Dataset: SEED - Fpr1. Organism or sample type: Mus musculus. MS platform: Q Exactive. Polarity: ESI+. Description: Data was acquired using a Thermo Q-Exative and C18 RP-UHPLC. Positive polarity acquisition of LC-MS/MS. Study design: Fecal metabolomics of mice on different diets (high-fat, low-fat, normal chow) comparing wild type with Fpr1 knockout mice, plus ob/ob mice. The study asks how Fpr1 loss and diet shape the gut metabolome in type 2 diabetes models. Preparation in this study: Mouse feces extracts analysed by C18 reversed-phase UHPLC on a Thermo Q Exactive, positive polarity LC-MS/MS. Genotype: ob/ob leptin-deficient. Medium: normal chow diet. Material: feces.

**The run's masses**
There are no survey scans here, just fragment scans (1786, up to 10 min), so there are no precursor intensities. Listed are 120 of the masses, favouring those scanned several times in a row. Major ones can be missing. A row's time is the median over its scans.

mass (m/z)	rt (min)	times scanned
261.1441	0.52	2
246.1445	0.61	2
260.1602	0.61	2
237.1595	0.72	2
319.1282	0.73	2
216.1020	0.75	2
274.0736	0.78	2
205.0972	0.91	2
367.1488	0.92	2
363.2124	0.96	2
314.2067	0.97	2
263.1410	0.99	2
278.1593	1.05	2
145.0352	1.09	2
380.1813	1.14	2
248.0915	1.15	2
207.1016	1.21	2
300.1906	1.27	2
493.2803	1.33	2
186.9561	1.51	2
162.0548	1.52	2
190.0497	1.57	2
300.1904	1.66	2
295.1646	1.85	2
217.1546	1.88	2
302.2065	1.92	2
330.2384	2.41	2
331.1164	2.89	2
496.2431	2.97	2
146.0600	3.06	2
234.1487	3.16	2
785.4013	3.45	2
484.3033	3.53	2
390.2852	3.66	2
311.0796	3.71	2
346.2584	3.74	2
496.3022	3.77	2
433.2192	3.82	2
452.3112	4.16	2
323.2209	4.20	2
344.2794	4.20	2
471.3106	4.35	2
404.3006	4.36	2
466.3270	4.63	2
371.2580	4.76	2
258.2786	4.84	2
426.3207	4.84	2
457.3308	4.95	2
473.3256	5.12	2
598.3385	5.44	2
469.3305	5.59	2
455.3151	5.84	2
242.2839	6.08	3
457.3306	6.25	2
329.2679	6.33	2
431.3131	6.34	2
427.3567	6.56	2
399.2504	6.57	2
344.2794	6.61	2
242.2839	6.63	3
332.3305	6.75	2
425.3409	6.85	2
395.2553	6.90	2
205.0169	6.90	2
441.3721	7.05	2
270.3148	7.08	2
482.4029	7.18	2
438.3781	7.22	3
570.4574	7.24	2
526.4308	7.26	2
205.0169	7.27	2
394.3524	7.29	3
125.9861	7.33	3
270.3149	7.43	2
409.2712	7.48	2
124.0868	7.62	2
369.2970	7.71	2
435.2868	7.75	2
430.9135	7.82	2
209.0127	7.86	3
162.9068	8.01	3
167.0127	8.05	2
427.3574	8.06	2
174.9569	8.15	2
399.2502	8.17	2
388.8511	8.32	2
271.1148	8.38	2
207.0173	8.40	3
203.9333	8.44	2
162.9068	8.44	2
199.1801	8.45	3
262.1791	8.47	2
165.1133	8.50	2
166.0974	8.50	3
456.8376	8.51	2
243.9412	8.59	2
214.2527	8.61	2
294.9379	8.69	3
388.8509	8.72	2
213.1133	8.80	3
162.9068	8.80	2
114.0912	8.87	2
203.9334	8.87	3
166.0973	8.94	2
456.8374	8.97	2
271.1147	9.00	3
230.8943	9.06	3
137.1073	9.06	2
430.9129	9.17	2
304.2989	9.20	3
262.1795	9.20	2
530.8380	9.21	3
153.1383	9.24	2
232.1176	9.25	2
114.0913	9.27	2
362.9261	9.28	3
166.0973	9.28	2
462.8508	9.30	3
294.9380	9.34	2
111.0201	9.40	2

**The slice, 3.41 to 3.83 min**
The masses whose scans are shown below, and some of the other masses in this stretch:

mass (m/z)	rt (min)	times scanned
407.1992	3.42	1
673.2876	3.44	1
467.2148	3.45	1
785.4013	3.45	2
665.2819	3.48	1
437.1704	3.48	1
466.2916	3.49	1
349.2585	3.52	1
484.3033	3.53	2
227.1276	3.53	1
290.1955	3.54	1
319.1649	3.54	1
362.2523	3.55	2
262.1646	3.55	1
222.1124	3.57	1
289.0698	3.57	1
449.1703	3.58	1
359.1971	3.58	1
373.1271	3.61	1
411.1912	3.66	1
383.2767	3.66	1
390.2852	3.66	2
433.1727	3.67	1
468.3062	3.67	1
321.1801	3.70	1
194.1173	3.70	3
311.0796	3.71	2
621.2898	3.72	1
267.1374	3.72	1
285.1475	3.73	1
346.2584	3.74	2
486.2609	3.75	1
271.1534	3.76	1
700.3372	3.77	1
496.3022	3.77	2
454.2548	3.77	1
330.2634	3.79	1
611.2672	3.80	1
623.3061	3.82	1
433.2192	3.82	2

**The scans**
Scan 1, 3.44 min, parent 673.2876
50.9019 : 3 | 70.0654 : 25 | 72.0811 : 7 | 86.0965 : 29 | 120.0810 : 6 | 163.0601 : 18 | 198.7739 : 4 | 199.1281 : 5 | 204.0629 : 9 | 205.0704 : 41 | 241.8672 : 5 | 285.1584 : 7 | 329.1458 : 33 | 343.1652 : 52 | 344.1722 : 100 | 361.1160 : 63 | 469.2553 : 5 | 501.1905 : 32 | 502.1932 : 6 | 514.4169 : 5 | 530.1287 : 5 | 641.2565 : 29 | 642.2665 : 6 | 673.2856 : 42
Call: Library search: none. No confident formula. Fragments with one fitting formula: 120.0810 C8H10N+, 86.0965 C5H12N+, 72.0811 C4H10N+, 70.0654 C4H8N+.

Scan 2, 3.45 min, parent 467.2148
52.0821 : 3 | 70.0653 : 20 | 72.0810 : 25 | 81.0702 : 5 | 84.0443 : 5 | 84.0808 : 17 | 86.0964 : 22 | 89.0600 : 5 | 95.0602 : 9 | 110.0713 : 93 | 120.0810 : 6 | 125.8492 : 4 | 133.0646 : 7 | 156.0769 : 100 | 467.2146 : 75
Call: Composition C24H32N2NaO6+; not identified further. Another ion of the same compound would help confirm this.

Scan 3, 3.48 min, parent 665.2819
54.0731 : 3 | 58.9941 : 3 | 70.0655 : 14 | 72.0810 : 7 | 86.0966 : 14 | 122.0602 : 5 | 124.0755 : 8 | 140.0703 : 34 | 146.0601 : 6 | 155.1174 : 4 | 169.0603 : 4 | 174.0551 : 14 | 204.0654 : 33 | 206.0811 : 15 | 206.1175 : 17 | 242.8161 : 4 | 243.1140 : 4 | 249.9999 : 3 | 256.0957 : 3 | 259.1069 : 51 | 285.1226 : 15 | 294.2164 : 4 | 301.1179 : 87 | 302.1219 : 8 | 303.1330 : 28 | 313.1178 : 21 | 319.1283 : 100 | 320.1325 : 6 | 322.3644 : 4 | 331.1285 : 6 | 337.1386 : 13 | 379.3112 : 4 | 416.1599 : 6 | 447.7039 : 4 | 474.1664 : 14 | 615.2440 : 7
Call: Likely formula C34H40N4O10 ([M+H]+, ion C34H41N4O10+).
Annotated peaks:
- m/z 70.0655 C4H8N+
- m/z 72.0810 C4H10N+
- m/z 86.0966 C5H12N+
- m/z 122.0602 C7H8NO+
- m/z 124.0755 C7H10NO+
- m/z 140.0703 C7H10NO2+
- m/z 146.0601 C9H8NO+
- m/z 155.1174 C8H15N2O+
- m/z 174.0551 C10H8NO2+
- m/z 204.0654 C11H10NO3+
- m/z 206.0811 C11H12NO3+
- m/z 206.1175 C12H16NO2+
- m/z 259.1069 C14H15N2O3+
- m/z 285.1226 C16H17N2O3+
- m/z 301.1179 C16H17N2O4+
- m/z 303.1330 C16H19N2O4+
- m/z 313.1178 C17H17N2O4+
- m/z 319.1283 C16H19N2O5+
- m/z 331.1285 C17H19N2O5+
- m/z 337.1386 C16H21N2O6+
- m/z 416.1599 C24H22N3O4+
- m/z 474.1664 C26H24N3O6+
- m/z 615.2440 C33H35N4O8+

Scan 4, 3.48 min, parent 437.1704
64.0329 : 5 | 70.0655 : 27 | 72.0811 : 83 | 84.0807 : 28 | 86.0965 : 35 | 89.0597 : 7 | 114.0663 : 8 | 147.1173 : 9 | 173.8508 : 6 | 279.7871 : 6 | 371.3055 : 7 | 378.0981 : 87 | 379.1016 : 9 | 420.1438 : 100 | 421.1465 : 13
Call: Ion formula probably C24H25N2O6+.
Annotated peaks:
- m/z 70.0655 C4H8N+
- m/z 72.0811 C4H10N+
- m/z 84.0807 C5H10N+
- m/z 86.0965 C5H12N+
- m/z 147.1173 C11H15+
- m/z 378.0981 C21H16NO6+ loss of C3H9N
- m/z 420.1438 C24H22NO6+ loss of NH3

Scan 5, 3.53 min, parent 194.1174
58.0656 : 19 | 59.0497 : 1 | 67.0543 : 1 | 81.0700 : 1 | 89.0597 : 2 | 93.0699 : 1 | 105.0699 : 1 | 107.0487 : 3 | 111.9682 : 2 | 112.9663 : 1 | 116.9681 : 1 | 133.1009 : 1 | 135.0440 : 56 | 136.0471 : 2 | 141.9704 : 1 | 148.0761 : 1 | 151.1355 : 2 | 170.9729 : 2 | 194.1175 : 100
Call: Composition C11H16NO2+; not identified further. May be an in-source fragment.
Annotated peaks:
- m/z 58.0656 C3H8N+
- m/z 107.0487 C7H7O+ loss of C4H9NO
- m/z 135.0440 C8H7O2+ loss of C3H9N
- m/z 194.1175 C11H16NO2+ precursor

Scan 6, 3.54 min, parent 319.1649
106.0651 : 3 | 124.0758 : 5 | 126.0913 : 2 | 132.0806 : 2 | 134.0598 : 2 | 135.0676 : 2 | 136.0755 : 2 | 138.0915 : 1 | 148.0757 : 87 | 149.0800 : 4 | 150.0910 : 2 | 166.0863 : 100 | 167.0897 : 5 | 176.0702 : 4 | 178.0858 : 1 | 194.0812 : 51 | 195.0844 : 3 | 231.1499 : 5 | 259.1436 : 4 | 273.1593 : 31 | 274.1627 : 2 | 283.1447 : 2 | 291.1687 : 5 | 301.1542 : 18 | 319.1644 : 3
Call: Likely formula C17H22N2O4 ([M+H]+, ion C17H23N2O4+).
Annotated peaks:
- m/z 124.0758 C7H10NO+
- m/z 148.0757 C9H10NO+
- m/z 166.0863 C9H12NO2+
- m/z 194.0812 C10H12NO3+
- m/z 231.1499 C14H19N2O+ loss of C3H4O3
- m/z 259.1436 C15H19N2O2+ loss of C2H4O2
- m/z 273.1593 C16H21N2O2+ loss of CH2O2
- m/z 301.1542 C17H21N2O3+ loss of H2O
- m/z 319.1644 C17H23N2O4+ precursor

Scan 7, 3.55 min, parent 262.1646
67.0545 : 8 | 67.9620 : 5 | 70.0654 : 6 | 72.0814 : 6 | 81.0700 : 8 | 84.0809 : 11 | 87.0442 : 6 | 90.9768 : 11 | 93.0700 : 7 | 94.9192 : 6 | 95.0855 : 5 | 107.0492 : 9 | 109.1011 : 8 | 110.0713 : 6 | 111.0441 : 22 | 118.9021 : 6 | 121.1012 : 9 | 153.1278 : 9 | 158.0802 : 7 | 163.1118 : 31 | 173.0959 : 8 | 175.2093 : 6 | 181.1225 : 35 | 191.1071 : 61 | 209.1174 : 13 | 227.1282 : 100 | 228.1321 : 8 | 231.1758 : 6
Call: Likely formula C12H20O5 ([M+NH4]+, ion C12H24NO5+).
Annotated peaks:
- m/z 67.0545 C5H7+
- m/z 81.0700 C6H9+
- m/z 87.0442 C4H7O2+
- m/z 93.0700 C7H9+
- m/z 95.0855 C7H11+
- m/z 107.0492 C7H7O+
- m/z 109.1011 C8H13+
- m/z 111.0441 C6H7O2+
- m/z 121.1012 C9H13+
- m/z 153.1278 C10H17O+
- m/z 158.0802 C7H12NO3+
- m/z 163.1118 C11H15O+
- m/z 173.0959 C12H13O+
- m/z 181.1225 C11H17O2+
- m/z 191.1071 C12H15O2+
- m/z 209.1174 C12H17O3+ loss of 2 H2O + NH3
- m/z 227.1282 C12H19O4+ loss of H2O + NH3

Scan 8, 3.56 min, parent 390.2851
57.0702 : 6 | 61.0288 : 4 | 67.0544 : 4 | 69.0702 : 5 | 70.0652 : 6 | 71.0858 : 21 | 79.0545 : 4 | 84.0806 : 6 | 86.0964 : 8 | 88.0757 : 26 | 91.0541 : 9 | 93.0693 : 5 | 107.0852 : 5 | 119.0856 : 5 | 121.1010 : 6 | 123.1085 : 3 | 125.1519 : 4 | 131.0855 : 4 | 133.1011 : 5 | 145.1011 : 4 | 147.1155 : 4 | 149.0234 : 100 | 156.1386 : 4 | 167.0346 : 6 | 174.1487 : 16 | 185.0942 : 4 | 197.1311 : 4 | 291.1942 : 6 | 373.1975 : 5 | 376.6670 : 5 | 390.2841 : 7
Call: Composition C20H40NO6+; not identified further. Another ion of the same compound would help confirm this.
Annotated peaks:
- m/z 57.0702 C4H9+
- m/z 61.0288 C2H5O2+
- m/z 69.0702 C5H9+
- m/z 70.0652 C4H8N+
- m/z 71.0858 C5H11+
- m/z 79.0545 C6H7+
- m/z 84.0806 C5H10N+
- m/z 86.0964 C5H12N+
- m/z 88.0757 C4H10NO+
- m/z 91.0541 C7H7+
- m/z 93.0693 C7H9+
- m/z 107.0852 C8H11+
- m/z 119.0856 C9H11+
- m/z 121.1010 C9H13+
- m/z 131.0855 C10H11+
- m/z 133.1011 C10H13+
- m/z 149.0234 C8H5O3+
- m/z 156.1386 C9H18NO+
- m/z 167.0346 C8H7O4+
- m/z 174.1487 C9H20NO2+
- m/z 291.1942 C18H27O3+
- m/z 390.2841 C20H40NO6+ precursor

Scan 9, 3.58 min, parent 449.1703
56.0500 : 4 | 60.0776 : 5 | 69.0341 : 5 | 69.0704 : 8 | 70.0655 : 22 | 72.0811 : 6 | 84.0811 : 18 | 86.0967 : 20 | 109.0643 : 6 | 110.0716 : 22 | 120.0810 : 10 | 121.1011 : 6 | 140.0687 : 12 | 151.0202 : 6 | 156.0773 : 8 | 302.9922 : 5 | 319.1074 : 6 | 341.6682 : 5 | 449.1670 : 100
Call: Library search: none. No confident formula. Fragments with one fitting formula: 121.1011 C9H13+, 120.0810 C8H10N+, 86.0967 C5H12N+, 84.0811 C5H10N+, 72.0811 C4H10N+, 70.0655 C4H8N+, 69.0704 C5H9+, 69.0341 C4H5O+, 56.0500 C3H6N+.

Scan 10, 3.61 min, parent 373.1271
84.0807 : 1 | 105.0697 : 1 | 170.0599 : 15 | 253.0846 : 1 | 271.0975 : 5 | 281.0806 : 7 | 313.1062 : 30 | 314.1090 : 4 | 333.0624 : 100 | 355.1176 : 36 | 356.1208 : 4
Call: Composition C20H21O7+; not identified further. This scan alone may not settle the call. Some main peaks are unassigned, so the spectrum may be mixed.

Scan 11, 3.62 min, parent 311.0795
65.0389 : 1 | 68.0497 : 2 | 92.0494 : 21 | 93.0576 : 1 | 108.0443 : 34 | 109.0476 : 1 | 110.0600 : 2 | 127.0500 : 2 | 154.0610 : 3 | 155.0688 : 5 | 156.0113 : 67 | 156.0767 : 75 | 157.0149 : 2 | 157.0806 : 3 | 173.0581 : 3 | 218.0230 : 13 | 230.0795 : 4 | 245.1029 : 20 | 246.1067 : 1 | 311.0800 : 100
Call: Level 2: Sulfadimethoxine | C12H14N4O4S | [M+H]+ | COc1cc(NS(=O)(=O)c2ccc(N)cc2)nc(OC)n1 The isomer Sulfadoxine (COc1ncnc(NS(=O)(=O)c2ccc(N)cc2)c1OC) fits about as well.
Annotated peaks:
- m/z 65.0389 C5H5+
- m/z 92.0494 C6H6N+
- m/z 108.0443 C6H6NO+
- m/z 110.0600 C6H8NO+
- m/z 127.0500 C5H7N2O2+
- m/z 154.0610 C6H8N3O2+
- m/z 156.0113 C6H6NO2S+
- m/z 156.0767 C6H10N3O2+
- m/z 218.0230 C6H8N3O4S+ loss of C6H7N
- m/z 245.1029 C12H13N4O2+ loss of H2O2S
- m/z 311.0800 C12H15N4O4S+ precursor

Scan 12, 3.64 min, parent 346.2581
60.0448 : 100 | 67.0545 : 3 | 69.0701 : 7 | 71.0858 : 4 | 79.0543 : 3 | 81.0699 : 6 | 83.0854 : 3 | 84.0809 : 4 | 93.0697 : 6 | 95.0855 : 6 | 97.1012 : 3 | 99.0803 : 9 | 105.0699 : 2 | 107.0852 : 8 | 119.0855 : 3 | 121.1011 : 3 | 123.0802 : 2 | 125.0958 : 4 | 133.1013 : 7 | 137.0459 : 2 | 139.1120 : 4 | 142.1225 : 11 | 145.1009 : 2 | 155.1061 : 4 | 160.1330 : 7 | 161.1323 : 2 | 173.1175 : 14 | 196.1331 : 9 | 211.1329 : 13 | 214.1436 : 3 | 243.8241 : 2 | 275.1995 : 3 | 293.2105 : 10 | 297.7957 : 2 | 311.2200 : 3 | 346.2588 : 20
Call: Ion formula probably C18H36NO5+. This scan alone may not settle the call.
Annotated peaks:
- m/z 69.0701 C5H9+
- m/z 81.0699 C6H9+
- m/z 93.0697 C7H9+
- m/z 95.0855 C7H11+
- m/z 99.0803 C6H11O+
- m/z 107.0852 C8H11+
- m/z 125.0958 C8H13O+
- m/z 133.1013 C10H13+
- m/z 155.1061 C9H15O2+
- m/z 160.1330 C8H18NO2+
- m/z 173.1175 C9H17O3+
- m/z 293.2105 C18H29O3+ loss of 2 H2O + NH3
- m/z 346.2588 C18H36NO5+ precursor

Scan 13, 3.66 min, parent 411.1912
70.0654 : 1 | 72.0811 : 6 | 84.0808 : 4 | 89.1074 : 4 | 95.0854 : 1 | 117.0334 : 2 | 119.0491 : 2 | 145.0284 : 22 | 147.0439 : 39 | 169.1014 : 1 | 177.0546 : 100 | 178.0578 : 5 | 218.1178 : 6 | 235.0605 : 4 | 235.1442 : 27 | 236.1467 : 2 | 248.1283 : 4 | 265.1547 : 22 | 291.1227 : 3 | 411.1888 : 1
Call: Likely COc1cc(C=CC(=O)NCCCCNC(=O)C=Cc2ccc(O)cc2)ccc1O (C23H26N2O5, [M+H]+). Class: Cinnamic acids and derivatives.
Annotated peaks:
- m/z 72.0811 C4H10N+
- m/z 84.0808 C5H10N+
- m/z 89.1074 C4H13N2+
- m/z 145.0284 C9H5O2+
- m/z 147.0439 C9H7O2+ coumaroyl acylium
- m/z 177.0546 C10H9O3+ feruloyl acylium
- m/z 218.1178 C13H16NO2+ from *CCCCNC(=O)C=Cc1ccc(O)cc1
- m/z 235.0605 C12H11O5+
- m/z 235.1442 C13H19N2O2+ from *NCCCCNC(=O)C=Cc1ccc(O)cc1
- m/z 248.1283 C14H18NO3+ from *CCCCNC(=O)C=Cc1ccc(O)c(OC)c1
- m/z 265.1547 C14H21N2O3+
- m/z 411.1888 C23H27N2O5+ precursor
Possible structures for C23H26N2O5 [M+H]+ (probability):
- COc1cc(C=CC(=O)NCCCCNC(=O)C=Cc2ccc(O)cc2)ccc1O (71%)
- Coumaroyl feruloylputrescine, COc1cc(C=CC(=O)N(CCCCN)C(=O)C=Cc2ccc(O)cc2)ccc1O (4%)
- none of these (25%)

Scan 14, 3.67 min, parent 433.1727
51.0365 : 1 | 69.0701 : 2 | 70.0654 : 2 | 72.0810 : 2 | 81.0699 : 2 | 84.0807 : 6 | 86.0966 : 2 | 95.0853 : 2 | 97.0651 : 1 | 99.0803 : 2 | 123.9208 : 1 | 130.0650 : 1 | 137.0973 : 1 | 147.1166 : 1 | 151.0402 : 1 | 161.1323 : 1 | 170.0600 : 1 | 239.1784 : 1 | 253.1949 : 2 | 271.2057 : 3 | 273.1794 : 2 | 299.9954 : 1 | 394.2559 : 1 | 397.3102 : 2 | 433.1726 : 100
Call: Comes out with scan 13, and the two masses fit one molecule, C23H26N2O5, as [M+H]+ there and [M+Na]+ here. Tentatively COc1cc(C=CC(=O)NCCCCNC(=O)C=Cc2ccc(O)cc2)ccc1O (C23H26N2O5, [M+Na]+). Class: Cinnamic acids and derivatives. Another ion of the same compound would help confirm this.
Annotated peaks:
- m/z 69.0701 C5H9+
- m/z 70.0654 C4H8N+
- m/z 72.0810 C4H10N+
- m/z 81.0699 C6H9+
- m/z 84.0807 C5H10N+
- m/z 86.0966 C5H12N+
- m/z 95.0853 C7H11+
- m/z 97.0651 C6H9O+
- m/z 99.0803 C6H11O+
- m/z 130.0650 C9H8N+
- m/z 147.1166 C11H15+
- m/z 151.0402 C9H6NNa+•
- m/z 161.1323 C12H17+
- m/z 170.0600 C11H8NO+
- m/z 239.1784 C18H23+
- m/z 253.1949 C19H25+
- m/z 433.1726 C23H26N2NaO5+ precursor

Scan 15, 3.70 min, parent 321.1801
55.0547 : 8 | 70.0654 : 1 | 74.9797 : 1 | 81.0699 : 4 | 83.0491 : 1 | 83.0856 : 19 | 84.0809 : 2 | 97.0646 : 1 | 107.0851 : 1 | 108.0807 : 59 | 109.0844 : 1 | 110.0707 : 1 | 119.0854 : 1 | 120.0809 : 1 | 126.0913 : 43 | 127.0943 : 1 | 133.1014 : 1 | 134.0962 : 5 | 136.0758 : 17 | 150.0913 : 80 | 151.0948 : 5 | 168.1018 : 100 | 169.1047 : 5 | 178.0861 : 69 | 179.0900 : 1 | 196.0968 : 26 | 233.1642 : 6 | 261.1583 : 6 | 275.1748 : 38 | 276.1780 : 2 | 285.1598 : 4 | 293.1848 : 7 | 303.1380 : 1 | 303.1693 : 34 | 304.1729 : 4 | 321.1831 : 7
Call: Likely formula C17H24N2O4 ([M+H]+, ion C17H25N2O4+).
Annotated peaks:
- m/z 55.0547 C4H7+
- m/z 81.0699 C6H9+
- m/z 83.0856 C6H11+
- m/z 108.0807 C7H10N+
- m/z 126.0913 C7H12NO+
- m/z 134.0962 C9H12N+
- m/z 136.0758 C8H10NO+
- m/z 150.0913 C9H12NO+
- m/z 168.1018 C9H14NO2+
- m/z 178.0861 C10H12NO2+
- m/z 196.0968 C10H14NO3+
- m/z 233.1642 C14H21N2O+ loss of C3H4O3
- m/z 275.1748 C16H23N2O2+ loss of CH2O2
- m/z 285.1598 C17H21N2O2+ loss of 2 H2O
- m/z 293.1848 C16H25N2O3+ loss of CO
- m/z 303.1693 C17H23N2O3+ loss of H2O
- m/z 321.1831 C17H25N2O4+ precursor

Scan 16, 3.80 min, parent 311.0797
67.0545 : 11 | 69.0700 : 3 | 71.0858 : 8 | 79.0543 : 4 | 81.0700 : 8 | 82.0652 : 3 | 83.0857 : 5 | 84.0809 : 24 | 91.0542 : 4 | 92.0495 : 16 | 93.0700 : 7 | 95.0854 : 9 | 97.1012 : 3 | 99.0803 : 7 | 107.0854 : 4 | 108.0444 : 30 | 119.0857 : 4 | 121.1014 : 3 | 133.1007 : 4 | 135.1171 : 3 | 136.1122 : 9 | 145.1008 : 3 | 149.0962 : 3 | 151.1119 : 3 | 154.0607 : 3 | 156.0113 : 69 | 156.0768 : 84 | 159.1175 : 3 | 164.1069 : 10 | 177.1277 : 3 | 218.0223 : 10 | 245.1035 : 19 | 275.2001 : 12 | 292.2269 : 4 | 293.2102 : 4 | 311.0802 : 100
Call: Level 3: C12H14N4O4S | [M+H]+ | Sulfadimethoxine or isomer | COc1cc(NS(=O)(=O)c2ccc(N)cc2)nc(OC)n1 Alternative with the same formula: Sulfadoxine (COc1ncnc(NS(=O)(=O)c2ccc(N)cc2)c1OC). Class: Benzene and substituted derivatives.
Annotated peaks:
- m/z 92.0495 C6H6N+
- m/z 108.0444 C6H6NO+
- m/z 154.0607 C6H8N3O2+
- m/z 156.0113 C6H6NO2S+
- m/z 156.0768 C6H10N3O2+
- m/z 218.0223 C6H8N3O4S+ loss of C6H7N
- m/z 245.1035 C12H13N4O2+ loss of H2O2S
- m/z 311.0802 C12H15N4O4S+ precursor

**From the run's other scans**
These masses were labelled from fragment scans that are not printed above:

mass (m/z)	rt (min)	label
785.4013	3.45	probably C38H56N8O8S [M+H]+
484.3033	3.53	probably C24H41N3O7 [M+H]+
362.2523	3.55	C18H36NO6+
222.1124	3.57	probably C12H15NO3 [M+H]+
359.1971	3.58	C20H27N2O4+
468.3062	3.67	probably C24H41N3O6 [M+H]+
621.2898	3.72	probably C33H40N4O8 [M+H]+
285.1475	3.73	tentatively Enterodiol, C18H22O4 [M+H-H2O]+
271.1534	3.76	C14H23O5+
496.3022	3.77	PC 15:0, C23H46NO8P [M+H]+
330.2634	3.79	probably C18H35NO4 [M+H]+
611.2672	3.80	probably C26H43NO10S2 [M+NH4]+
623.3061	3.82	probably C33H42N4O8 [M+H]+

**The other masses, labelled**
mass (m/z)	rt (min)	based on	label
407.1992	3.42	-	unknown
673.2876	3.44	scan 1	unknown
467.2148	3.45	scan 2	probably C24H32N2NaO6+
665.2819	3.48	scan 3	probably C34H40N4O10 [M+H]+
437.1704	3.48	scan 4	tentatively C24H25N2O6+
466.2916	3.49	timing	probably [M+H-H2O]+ of the molecule that gives 484.3033 (C24H41N3O7)
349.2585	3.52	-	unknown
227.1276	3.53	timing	probably [M+H-H2O]+ of the molecule that gives 262.1646 (C12H20O5)
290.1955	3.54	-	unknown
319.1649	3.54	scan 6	probably C17H22N2O4 [M+H]+
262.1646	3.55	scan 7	probably C12H20O5 [M+NH4]+
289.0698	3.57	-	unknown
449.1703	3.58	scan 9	unknown
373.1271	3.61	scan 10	probably C20H21O7+ (the spectrum may be mixed)
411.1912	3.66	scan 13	likely COc1cc(C=CC(=O)NCCCCNC(=O)C=Cc2ccc(O)cc2)ccc1O, C23H26N2O5 [M+H]+
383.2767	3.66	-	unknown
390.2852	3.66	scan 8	probably C20H40NO6+
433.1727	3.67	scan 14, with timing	probably [M+Na]+ of the molecule that gives 411.1912 (C23H26N2O5)
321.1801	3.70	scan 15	probably C17H24N2O4 [M+H]+
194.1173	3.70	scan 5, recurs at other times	C11H16NO2+ (perhaps background, or a peak's tail)
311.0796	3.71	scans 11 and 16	putatively Sulfadimethoxine or an isomer, C12H14N4O4S [M+H]+, often an added standard
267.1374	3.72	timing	probably [M+H-2H2O]+ of the molecule that gives 285.1475 (tentatively Enterodiol)
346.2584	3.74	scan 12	tentatively C18H36NO5+
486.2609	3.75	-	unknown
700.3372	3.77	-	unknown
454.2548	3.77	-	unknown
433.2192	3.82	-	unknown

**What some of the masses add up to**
- At 3.53 min, 2 masses probably come from one molecule, C24H41N3O7: 484.3033 [M+H]+ and 466.2916 [M+H-H2O]+.
- At 3.55 min, 2 masses probably come from one molecule, C12H20O5: 262.1646 [M+NH4]+ and 227.1276 [M+H-H2O]+.
- At 3.66 min, 2 masses probably come from one molecule, likely COc1cc(C=CC(=O)NCCCCNC(=O)C=Cc2ccc(O)cc2)ccc1O (C23H26N2O5): 411.1912 [M+H]+ and 433.1727 [M+Na]+.
- At 3.73 min, 2 masses probably come from one molecule, tentatively Enterodiol (C18H22O4): 285.1475 [M+H-H2O]+ and 267.1374 [M+H-2H2O]+.